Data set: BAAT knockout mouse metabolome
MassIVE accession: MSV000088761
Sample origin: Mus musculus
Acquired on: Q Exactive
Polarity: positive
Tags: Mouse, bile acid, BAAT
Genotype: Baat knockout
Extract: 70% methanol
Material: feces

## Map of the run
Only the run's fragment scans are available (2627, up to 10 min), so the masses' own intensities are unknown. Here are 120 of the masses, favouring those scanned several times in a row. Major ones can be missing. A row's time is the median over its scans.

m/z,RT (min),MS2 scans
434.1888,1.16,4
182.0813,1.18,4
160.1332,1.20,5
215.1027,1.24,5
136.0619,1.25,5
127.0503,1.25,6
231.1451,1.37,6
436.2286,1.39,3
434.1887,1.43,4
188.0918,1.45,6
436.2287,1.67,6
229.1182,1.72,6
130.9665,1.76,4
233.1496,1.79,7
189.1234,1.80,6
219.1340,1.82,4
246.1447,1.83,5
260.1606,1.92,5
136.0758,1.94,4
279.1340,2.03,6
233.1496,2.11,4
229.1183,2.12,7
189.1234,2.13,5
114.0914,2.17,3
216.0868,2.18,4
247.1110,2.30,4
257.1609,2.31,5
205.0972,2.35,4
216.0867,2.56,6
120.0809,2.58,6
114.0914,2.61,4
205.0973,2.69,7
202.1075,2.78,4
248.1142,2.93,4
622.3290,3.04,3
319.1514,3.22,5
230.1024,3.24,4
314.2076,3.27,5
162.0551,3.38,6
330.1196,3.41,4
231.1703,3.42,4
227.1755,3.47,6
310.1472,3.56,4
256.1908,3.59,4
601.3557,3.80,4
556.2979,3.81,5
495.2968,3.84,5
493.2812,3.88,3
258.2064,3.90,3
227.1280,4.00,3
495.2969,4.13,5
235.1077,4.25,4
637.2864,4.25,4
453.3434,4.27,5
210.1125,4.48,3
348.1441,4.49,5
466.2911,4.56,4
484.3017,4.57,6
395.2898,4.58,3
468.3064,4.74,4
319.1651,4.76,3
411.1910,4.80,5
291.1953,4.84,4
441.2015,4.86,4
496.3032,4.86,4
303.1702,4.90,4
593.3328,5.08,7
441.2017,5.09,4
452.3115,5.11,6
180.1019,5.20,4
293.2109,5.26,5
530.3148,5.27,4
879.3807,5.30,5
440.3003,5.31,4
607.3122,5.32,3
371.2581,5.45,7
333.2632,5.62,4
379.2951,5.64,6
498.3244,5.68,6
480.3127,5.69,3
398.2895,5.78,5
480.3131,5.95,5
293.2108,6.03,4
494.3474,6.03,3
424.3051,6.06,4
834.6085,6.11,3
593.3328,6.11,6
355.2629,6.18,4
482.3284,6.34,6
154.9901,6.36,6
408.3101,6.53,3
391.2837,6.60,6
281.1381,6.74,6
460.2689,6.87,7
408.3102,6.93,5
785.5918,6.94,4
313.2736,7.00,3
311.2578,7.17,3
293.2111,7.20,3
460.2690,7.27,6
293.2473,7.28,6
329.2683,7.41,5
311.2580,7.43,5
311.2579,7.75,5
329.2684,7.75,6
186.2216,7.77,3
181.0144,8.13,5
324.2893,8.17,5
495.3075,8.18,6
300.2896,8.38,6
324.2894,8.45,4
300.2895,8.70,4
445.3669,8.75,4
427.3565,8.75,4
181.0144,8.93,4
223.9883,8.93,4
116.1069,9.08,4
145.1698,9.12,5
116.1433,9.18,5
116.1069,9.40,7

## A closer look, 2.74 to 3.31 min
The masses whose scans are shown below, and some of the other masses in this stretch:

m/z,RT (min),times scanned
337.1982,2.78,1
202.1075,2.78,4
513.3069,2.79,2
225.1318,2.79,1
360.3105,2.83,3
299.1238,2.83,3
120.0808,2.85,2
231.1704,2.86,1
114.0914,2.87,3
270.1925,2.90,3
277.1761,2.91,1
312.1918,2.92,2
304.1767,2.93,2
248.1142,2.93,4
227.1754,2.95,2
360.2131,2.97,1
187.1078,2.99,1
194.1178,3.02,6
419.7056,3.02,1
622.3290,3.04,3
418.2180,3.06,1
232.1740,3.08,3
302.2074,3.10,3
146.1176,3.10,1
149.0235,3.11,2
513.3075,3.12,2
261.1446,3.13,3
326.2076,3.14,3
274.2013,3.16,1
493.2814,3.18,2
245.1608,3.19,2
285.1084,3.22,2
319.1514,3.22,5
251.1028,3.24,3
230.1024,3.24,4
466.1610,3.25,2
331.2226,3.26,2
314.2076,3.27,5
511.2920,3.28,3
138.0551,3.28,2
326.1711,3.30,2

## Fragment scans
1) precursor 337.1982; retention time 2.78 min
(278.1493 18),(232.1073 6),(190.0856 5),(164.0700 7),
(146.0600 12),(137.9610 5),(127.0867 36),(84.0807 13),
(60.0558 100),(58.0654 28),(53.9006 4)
Small ions: 127.0867 C6H11N2O+, 84.0807 C5H10N+, 58.0654 C3H8N+. Candidate ion formulas, none certain: C15H25N6O3+, score 0.32.

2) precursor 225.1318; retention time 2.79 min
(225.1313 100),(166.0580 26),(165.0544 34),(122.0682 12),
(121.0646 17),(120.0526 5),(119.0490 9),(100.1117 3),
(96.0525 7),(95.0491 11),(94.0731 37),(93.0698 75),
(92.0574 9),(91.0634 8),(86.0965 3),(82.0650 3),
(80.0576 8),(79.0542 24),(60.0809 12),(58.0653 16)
Losses from the precursor: C3H9N to 166.0580. Small ions: 121.0646 C8H9O+, 95.0491 C6H7O+, 93.0698 C7H9+, 79.0542 C6H7+, 60.0809 C3H10N+, 58.0653 C3H8N+.

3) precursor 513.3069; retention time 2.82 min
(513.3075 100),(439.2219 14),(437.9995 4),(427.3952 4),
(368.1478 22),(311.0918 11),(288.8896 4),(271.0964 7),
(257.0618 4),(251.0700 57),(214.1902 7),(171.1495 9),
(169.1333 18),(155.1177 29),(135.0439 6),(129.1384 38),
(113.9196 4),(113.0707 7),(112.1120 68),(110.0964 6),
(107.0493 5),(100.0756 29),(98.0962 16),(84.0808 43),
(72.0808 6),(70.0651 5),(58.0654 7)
Small ions: 171.1495 C9H19N2O+, 169.1333 C9H17N2O+, 155.1177 C8H15N2O+, 129.1384 C7H17N2+, 113.0707 C5H9N2O+, 112.1120 C7H14N+, 110.0964 C7H12N+, 107.0493 C7H7O+, 100.0756 C5H10NO+, 98.0962 C6H12N+, 84.0808 C5H10N+, 72.0808 C4H10N+, 70.0651 C4H8N+, 58.0654 C3H8N+. Possible markers: 84.0808 (lysine or pipecolate immonium). Candidate ion formulas, none certain: C28H41N4O5+, score 0.29.

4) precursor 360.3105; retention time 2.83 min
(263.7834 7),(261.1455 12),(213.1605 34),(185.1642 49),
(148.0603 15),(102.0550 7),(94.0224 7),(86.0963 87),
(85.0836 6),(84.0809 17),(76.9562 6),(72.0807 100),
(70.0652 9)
Ion formula probably C20H42NO4+.
Assigned peaks:
  m/z 148.0603 C5H10NO4+
  m/z 102.0550 C4H8NO2+
  m/z 86.0963 C5H12N+
  m/z 84.0809 C5H10N+
  m/z 72.0807 C4H10N+
  m/z 70.0652 C4H8N+

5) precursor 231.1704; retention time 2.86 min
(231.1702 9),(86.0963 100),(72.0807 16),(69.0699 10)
[M+H]+ of C11H22N2O3; a weak lead is H-Ile-Val-OH, CCC(C)C(N)C(=O)NC(C(=O)O)C(C)C or something close to it.
Assigned peaks:
  m/z 231.1702 C11H23N2O3+ precursor
  m/z 86.0963 C5H12N+ (loss of C6H11NO3)
  m/z 72.0807 C4H10N+ (loss of C7H13NO3)
  m/z 69.0699 C5H9+ (loss of C6H14N2O3)

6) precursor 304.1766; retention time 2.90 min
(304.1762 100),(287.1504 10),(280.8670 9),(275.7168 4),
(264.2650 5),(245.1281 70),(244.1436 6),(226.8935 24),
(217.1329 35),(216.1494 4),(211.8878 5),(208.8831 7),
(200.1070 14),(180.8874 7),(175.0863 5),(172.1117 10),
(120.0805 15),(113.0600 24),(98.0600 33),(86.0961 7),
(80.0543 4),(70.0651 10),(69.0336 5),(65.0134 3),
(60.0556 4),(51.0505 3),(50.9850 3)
[M+H]+ of C15H21N5O2; probably N=C(N)NCCCC1NC(=O)C(Cc2ccccc2)NC1=O or a near isomer. Likely class: Carboxylic acids and derivatives.
Assigned peaks:
  m/z 304.1762 C15H22N5O2+ precursor
  m/z 287.1504 C15H19N4O2+ (loss of NH3)
  m/z 245.1281 C14H17N2O2+ (loss of CH5N3)
  m/z 244.1436 C14H18N3O+ (loss of CH4N2O)
  m/z 217.1329 C13H17N2O+ (loss of C2H5N3O)
  m/z 216.1494 C13H18N3+ (loss of C2H4N2O2)
  m/z 200.1070 C13H14NO+ (loss of C2H8N4O)
  m/z 175.0863 C10H11N2O+ (loss of C5H11N3O)
  m/z 172.1117 C12H14N+ (loss of C3H8N4O2)
  m/z 120.0805 C8H10N+ (loss of C7H12N4O2)
  m/z 113.0600 C6H9O2+ (loss of C9H13N5)
  m/z 98.0600 C5H8NO+
  m/z 86.0961 C5H12N+
  m/z 70.0651 C4H8N+
  m/z 69.0336 C4H5O+
  m/z 65.0134 C3HN2+

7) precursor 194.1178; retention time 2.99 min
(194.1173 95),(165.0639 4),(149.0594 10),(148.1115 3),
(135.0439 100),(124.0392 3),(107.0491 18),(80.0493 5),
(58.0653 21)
Tentatively (4-carboxyphenyl)methyl-trimethylazanium, C[N+](C)(C)Cc1ccc(C(=O)O)cc1 (C11H16NO2, [M]+).
Ranked candidates for C11H16NO2 [M]+:
  (4-carboxyphenyl)methyl-trimethylazanium, C[N+](C)(C)Cc1ccc(C(=O)O)cc1: 55%
  (3-carboxyphenyl)methyl-trimethylazanium, C[N+](C)(C)Cc1cccc(C(=O)O)c1: 6%
  something else: 39%
Assigned peaks:
  m/z 194.1173 C11H16NO2+ precursor
  m/z 149.0594 C9H9O2+ (loss of C2H7N)
  m/z 135.0439 C8H7O2+ (loss of C3H9N)
  m/z 107.0491 C7H7O+ (loss of C4H9NO)
  m/z 80.0493 C5H6N+ (loss of C6H10O2)
  m/z 58.0653 C3H8N+ (loss of C8H8O2)

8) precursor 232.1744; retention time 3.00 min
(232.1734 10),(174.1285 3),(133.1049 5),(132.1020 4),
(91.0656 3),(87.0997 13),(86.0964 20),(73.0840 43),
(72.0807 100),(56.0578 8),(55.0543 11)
Ion C11H23N2O3+, likely [M+H]+ of C11H22N2O3; structure open. The selected precursor is its M+1 isotope peak.

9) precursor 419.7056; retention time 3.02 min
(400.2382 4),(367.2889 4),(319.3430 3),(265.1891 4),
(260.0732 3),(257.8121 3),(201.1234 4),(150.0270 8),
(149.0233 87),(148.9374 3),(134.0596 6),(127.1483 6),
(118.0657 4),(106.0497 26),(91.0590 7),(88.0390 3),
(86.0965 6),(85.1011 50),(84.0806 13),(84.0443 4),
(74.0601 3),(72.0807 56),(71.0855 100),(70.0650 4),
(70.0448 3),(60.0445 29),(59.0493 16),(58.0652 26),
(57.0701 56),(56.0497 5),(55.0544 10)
Small ions: 127.1483 C9H19+, 106.0497 C3H8NO3+, 86.0965 C5H12N+, 85.1011 C6H13+, 84.0806 C5H10N+, 72.0807 C4H10N+, 71.0855 C5H11+, 60.0445 C2H6NO+, 59.0493 C3H7O+, 58.0652 C3H8N+, 57.0701 C4H9+, 55.0544 C4H7+.

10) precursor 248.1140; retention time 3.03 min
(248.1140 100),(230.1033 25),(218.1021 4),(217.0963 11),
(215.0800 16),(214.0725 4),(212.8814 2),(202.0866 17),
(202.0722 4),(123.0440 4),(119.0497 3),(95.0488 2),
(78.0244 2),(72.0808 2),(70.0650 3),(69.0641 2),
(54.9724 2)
Ion C11H14N5O2+, likely [M+H]+ of C11H13N5O2; structure open.
Ranked candidates for C11H13N5O2 [M+H]+:
  CC(CO)c1cn2c3nc[nH]c3c(=O)n(C)c2n1 (in silico): 17%
  something else: 83%
Assigned peaks:
  m/z 248.1140 C11H14N5O2+ precursor
  m/z 230.1033 C11H12N5O+ (loss of H2O)
  m/z 217.0963 C10H11N5O+•
  m/z 215.0800 C10H9N5O+•
  m/z 214.0725 C10H8N5O+
  m/z 202.0722 C9H8N5O+ (loss of C2H6O)
  m/z 123.0440 C7H7O2+ (loss of C4H7N5)
  m/z 119.0497 C8H7O+ (loss of C3H7N5O)
  m/z 95.0488 C6H7O+ (loss of C5H7N5O)
  m/z 72.0808 C4H10N+ (loss of C7H4N4O2)
  m/z 70.0650 C4H8N+ (loss of C7H6N4O2)

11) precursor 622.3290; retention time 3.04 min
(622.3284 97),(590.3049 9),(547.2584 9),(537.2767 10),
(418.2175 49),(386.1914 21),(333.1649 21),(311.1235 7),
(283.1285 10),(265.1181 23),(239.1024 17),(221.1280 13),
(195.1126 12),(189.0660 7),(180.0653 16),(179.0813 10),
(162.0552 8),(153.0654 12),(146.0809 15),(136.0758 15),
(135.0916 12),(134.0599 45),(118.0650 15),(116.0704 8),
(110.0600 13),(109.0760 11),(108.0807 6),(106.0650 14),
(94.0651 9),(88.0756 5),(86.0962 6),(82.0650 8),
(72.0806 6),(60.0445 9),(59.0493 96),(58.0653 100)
Small ions: 153.0654 C7H9N2O2+, 146.0809 C6H12NO3+, 136.0758 C8H10NO+, 135.0916 C8H11N2+, 118.0650 C8H8N+, 116.0704 C5H10NO2+, 110.0600 C6H8NO+, 109.0760 C6H9N2+, 108.0807 C7H10N+, 106.0650 C7H8N+, 94.0651 C6H8N+, 88.0756 C4H10NO+, 86.0962 C5H12N+, 82.0650 C5H8N+, 72.0806 C4H10N+, 60.0445 C2H6NO+, 59.0493 C3H7O+, 58.0653 C3H8N+. Possible markers: 136.0758 (tyrosine immonium). Candidate ion formulas, none certain: C26H48N5O12+, score 0.11.

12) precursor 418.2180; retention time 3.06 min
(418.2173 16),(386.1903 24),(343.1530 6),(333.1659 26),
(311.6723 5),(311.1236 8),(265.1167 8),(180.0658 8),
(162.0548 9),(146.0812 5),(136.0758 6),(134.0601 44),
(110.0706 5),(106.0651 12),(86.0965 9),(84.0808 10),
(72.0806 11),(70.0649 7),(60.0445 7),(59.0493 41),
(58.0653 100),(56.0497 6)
Ion formula probably C18H32N3O8+. Another ion of the same compound would help confirm this.
Assigned peaks:
  m/z 418.2173 C18H32N3O8+ precursor
  m/z 333.1659 C14H25N2O7+ (loss of C4H7NO)
  m/z 180.0658 C9H10NO3+
  m/z 162.0548 C9H8NO2+
  m/z 146.0812 C6H12NO3+
  m/z 136.0758 C8H10NO+
  m/z 134.0601 C8H8NO+
  m/z 110.0706 C5H8N3+
  m/z 106.0651 C7H8N+
  m/z 86.0965 C5H12N+
  m/z 84.0808 C5H10N+
  m/z 72.0806 C4H10N+
  m/z 70.0649 C4H8N+
  m/z 60.0445 C2H6NO+
  m/z 59.0493 C3H7O+
  m/z 58.0653 C3H8N+
  m/z 56.0497 C3H6N+

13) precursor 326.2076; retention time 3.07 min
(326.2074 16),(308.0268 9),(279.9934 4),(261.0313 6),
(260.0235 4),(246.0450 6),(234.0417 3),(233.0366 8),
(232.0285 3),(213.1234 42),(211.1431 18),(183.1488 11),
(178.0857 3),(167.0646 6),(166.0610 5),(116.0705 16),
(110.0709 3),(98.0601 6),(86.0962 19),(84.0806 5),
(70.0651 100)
[M+H]+ of C16H27N3O4; a weak lead is Ile-Pro-Pro, CCC(C)C(N)C(=O)N1CCCC1C(=O)N1CCCC1C(=O)O or something close to it.
Assigned peaks:
  m/z 326.2074 C16H28N3O4+ precursor
  m/z 213.1234 C10H17N2O3+ (loss of C6H11NO)
  m/z 211.1431 C11H19N2O2+ (loss of C5H9NO2)
  m/z 183.1488 C10H19N2O+ (loss of C6H9NO3)
  m/z 166.0610 C7H8N3O2+ (loss of C9H20O2)
  m/z 116.0705 C5H10NO2+
  m/z 98.0601 C5H8NO+
  m/z 86.0962 C5H12N+
  m/z 84.0806 C5H10N+
  m/z 70.0651 C4H8N+

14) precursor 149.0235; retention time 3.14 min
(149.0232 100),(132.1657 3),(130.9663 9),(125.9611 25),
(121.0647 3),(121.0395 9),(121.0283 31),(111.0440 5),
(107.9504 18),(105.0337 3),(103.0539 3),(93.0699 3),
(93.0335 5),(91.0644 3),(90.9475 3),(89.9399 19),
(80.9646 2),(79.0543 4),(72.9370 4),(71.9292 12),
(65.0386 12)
The ion is C8H5O3+. Possibly formed in the source.

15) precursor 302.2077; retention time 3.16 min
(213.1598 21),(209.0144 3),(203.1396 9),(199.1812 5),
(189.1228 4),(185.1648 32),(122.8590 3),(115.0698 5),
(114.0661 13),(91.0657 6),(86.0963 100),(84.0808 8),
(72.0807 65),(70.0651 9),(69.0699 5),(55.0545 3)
[M+H]+ of C14H27N3O4; a weak lead is Ile-Val-Ala, CCC(C)C(N)C(=O)NC(C(=O)NC(C)C(=O)O)C(C)C or something close to it.
Ranked candidates for C14H27N3O4 [M+H]+:
  Ile-Val-Ala, CCC(C)C(N)C(=O)NC(C(=O)NC(C)C(=O)O)C(C)C: 24%
  Val-Ile-Ala, CCC(C)C(NC(=O)C(N)C(C)C)C(=O)NC(C)C(=O)O: 4%
  Leu-Val-Ala, CC(C)CC(N)C(=O)NC(C(=O)NC(C)C(=O)O)C(C)C: 3%
  something else: 69%
Assigned peaks:
  m/z 213.1598 C11H21N2O2+ (loss of C3H7NO2)
  m/z 203.1396 C9H19N2O3+ (loss of C5H9NO)
  m/z 199.1812 C11H23N2O+ (loss of C3H5NO3)
  m/z 189.1228 C8H17N2O3+ (loss of C6H11NO)
  m/z 185.1648 C10H21N2O+ (loss of C4H7NO3)
  m/z 114.0661 C4H8N3O+ (loss of C10H20O3)
  m/z 86.0963 C5H12N+
  m/z 84.0808 C5H10N+
  m/z 72.0807 C4H10N+
  m/z 70.0651 C4H8N+
  m/z 69.0699 C5H9+

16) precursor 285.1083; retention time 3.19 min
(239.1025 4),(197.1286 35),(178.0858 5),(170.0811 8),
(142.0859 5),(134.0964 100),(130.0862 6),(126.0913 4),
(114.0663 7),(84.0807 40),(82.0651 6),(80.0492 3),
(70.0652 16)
Candidate ion formulas, none certain: C12H17N2O6+, score 0.88. If right, neutral C12H16N2O6, [M+H]+. Under C12H17N2O6+: assigned ions: 197.1286 C10H17N2O2+, 178.0858 C10H12NO2+, 170.0811 C8H12NO3+, 142.0859 C7H12NO2+, 134.0964 C9H12N+, 130.0862 C6H12NO2+, 126.0913 C7H12NO+, 84.0807 C5H10N+, 82.0651 C5H8N+, 70.0652 C4H8N+.

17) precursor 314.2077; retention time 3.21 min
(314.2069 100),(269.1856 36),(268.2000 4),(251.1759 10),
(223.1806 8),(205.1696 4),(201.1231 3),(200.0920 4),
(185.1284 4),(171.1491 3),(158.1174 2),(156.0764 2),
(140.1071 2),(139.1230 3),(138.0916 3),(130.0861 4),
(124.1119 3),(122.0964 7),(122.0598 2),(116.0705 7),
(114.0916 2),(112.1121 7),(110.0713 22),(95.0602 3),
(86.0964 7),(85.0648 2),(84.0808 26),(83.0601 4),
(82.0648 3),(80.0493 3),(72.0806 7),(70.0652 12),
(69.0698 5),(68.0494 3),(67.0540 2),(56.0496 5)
The ion is C15H28N3O4+. This scan alone may not settle the call.
Assigned peaks:
  m/z 314.2069 C15H28N3O4+ precursor
  m/z 269.1856 C14H25N2O3+ (loss of CH3NO)
  m/z 251.1759 C14H23N2O2+ (loss of CH5NO2)
  m/z 223.1806 C13H23N2O+ (loss of C2H5NO3)
  m/z 205.1696 C13H21N2+ (loss of C2H7NO4)
  m/z 201.1231 C9H17N2O3+ (loss of C6H11NO)
  m/z 200.0920 C9H14NO4+ (loss of C6H14N2)
  m/z 185.1284 C9H17N2O2+ (loss of C6H11NO2)
  m/z 171.1491 C9H19N2O+ (loss of C6H9NO3)
  m/z 158.1174 C8H16NO2+ (loss of C7H12N2O2)
  m/z 156.0764 C6H10N3O2+ (loss of C9H18O2)
  m/z 140.1071 C8H14NO+ (loss of C7H14N2O3)
  m/z 139.1230 C8H15N2+ (loss of C7H13NO4)
  m/z 138.0916 C8H12NO+ (loss of C7H16N2O3)
  m/z 130.0861 C6H12NO2+ (loss of C9H16N2O2)
  m/z 124.1119 C8H14N+ (loss of C7H14N2O4)
  m/z 122.0964 C8H12N+ (loss of C7H16N2O4)
  m/z 122.0598 C7H8NO+ (loss of C8H20N2O3)
  m/z 116.0705 C5H10NO2+ (loss of C10H18N2O2)
  m/z 114.0916 C6H12NO+
  m/z 112.1121 C7H14N+
  m/z 110.0713 C5H8N3+
  m/z 95.0602 C5H7N2+
  m/z 86.0964 C5H12N+
  m/z 85.0648 C5H9O+
  m/z 84.0808 C5H10N+
  m/z 83.0601 C4H7N2+
  m/z 82.0648 C5H8N+
  m/z 80.0493 C5H6N+
  m/z 72.0806 C4H10N+
  m/z 70.0652 C4H8N+
  m/z 69.0698 C5H9+
  m/z 68.0494 C4H6N+
  m/z 67.0540 C5H7+
  m/z 56.0496 C3H6N+

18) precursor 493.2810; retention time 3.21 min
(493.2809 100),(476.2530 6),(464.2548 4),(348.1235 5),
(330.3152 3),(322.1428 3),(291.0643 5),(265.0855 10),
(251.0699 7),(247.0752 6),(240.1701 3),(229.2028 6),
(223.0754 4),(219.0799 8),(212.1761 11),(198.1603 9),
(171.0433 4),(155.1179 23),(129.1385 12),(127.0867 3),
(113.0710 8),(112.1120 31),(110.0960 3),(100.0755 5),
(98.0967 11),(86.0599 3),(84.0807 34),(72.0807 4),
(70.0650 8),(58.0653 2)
[M+H]+ of C28H36N4O4; a weak lead is O=C1CC2NCCCNCCCCN(CCCN1)C(=O)C1c3c(cccc32)OC1c1ccc(O)cc1 or something close to it.
Assigned peaks:
  m/z 493.2809 C28H37N4O4+ precursor
  m/z 476.2530 C28H34N3O4+ (loss of NH3)
  m/z 464.2548 C27H34N3O4+ (loss of CH3N)
  m/z 348.1235 C21H18NO4+ (loss of C7H19N3)
  m/z 322.1428 C20H20NO3+ (loss of C8H17N3O)
  m/z 291.0643 C18H11O4+
  m/z 265.0855 C17H13O3+
  m/z 251.0699 C16H11O3+
  m/z 247.0752 C17H11O2+
  m/z 240.1701 C12H22N3O2+
  m/z 229.2028 C11H25N4O+
  m/z 223.0754 C15H11O2+
  m/z 219.0799 C16H11O+
  m/z 212.1761 C11H22N3O+
  m/z 198.1603 C10H20N3O+
  m/z 171.0433 C11H7O2+
  m/z 155.1179 C8H15N2O+
  m/z 129.1385 C7H17N2+
  m/z 127.0867 C6H11N2O+
  m/z 113.0710 C5H9N2O+
  m/z 112.1120 C7H14N+
  m/z 110.0960 C7H12N+
  m/z 100.0755 C5H10NO+
  m/z 98.0967 C6H12N+
  m/z 86.0599 C4H8NO+
  m/z 84.0807 C5H10N+
  m/z 72.0807 C4H10N+
  m/z 70.0650 C4H8N+
  m/z 58.0653 C3H8N+

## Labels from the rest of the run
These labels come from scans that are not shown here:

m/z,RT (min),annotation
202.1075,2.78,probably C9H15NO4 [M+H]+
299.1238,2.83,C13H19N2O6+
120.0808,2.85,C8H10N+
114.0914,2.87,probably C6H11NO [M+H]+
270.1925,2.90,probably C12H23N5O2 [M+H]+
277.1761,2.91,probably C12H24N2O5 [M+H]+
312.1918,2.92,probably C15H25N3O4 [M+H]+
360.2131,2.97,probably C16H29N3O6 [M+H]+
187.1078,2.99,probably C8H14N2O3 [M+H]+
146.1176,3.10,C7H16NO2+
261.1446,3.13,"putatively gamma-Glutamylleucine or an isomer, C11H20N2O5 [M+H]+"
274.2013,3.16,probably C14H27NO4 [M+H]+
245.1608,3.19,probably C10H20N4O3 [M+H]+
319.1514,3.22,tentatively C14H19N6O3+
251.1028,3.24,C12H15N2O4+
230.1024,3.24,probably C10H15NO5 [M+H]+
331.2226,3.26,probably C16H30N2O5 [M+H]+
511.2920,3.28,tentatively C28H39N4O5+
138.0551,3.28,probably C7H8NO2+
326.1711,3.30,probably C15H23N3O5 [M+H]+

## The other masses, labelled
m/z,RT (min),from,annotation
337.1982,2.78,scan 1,no label
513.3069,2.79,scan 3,no label
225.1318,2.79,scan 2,no label
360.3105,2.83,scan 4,tentatively C20H42NO4+
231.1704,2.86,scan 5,"tentatively H-Ile-Val-OH or an isomer, C11H22N2O3 [M+H]+"
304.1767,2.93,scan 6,"likely N=C(N)NCCCC1NC(=O)C(Cc2ccccc2)NC1=O or an isomer, C15H21N5O2 [M+H]+"
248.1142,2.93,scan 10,probably C11H13N5O2 [M+H]+
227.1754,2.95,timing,probably [2M+H]+ of the molecule that gives 114.0914 (C6H11NO)
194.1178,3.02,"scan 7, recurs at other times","tentatively (4-carboxyphenyl)methyl-trimethylazanium, C11H16NO2 [M]+, usually a lab contaminant (perhaps background, or a peak's tail)"
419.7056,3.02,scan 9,no label
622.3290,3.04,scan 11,no label
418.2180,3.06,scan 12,tentatively C18H32N3O8+
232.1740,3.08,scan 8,perhaps an isotope peak of C11H23N2O3+
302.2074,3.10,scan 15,"tentatively Ile-Val-Ala or an isomer, C14H27N3O4 [M+H]+"
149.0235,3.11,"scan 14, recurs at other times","probably C8H5O3+ (perhaps background, or a peak's tail)"
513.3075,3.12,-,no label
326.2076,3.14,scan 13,"tentatively Ile-Pro-Pro or an isomer, C16H27N3O4 [M+H]+"
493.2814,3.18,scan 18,"tentatively O=C1CC2NCCCNCCCCN(CCCN1)C(=O)C1c3c(cccc32)OC1c1ccc(O)cc1 or an isomer, C28H36N4O4 [M+H]+"
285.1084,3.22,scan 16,no label
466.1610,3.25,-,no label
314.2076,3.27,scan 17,probably C15H28N3O4+

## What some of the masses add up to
- At 2.87 min, 2 masses probably come from one molecule, C6H11NO: 114.0914 [M+H]+ and 227.1754 [2M+H]+.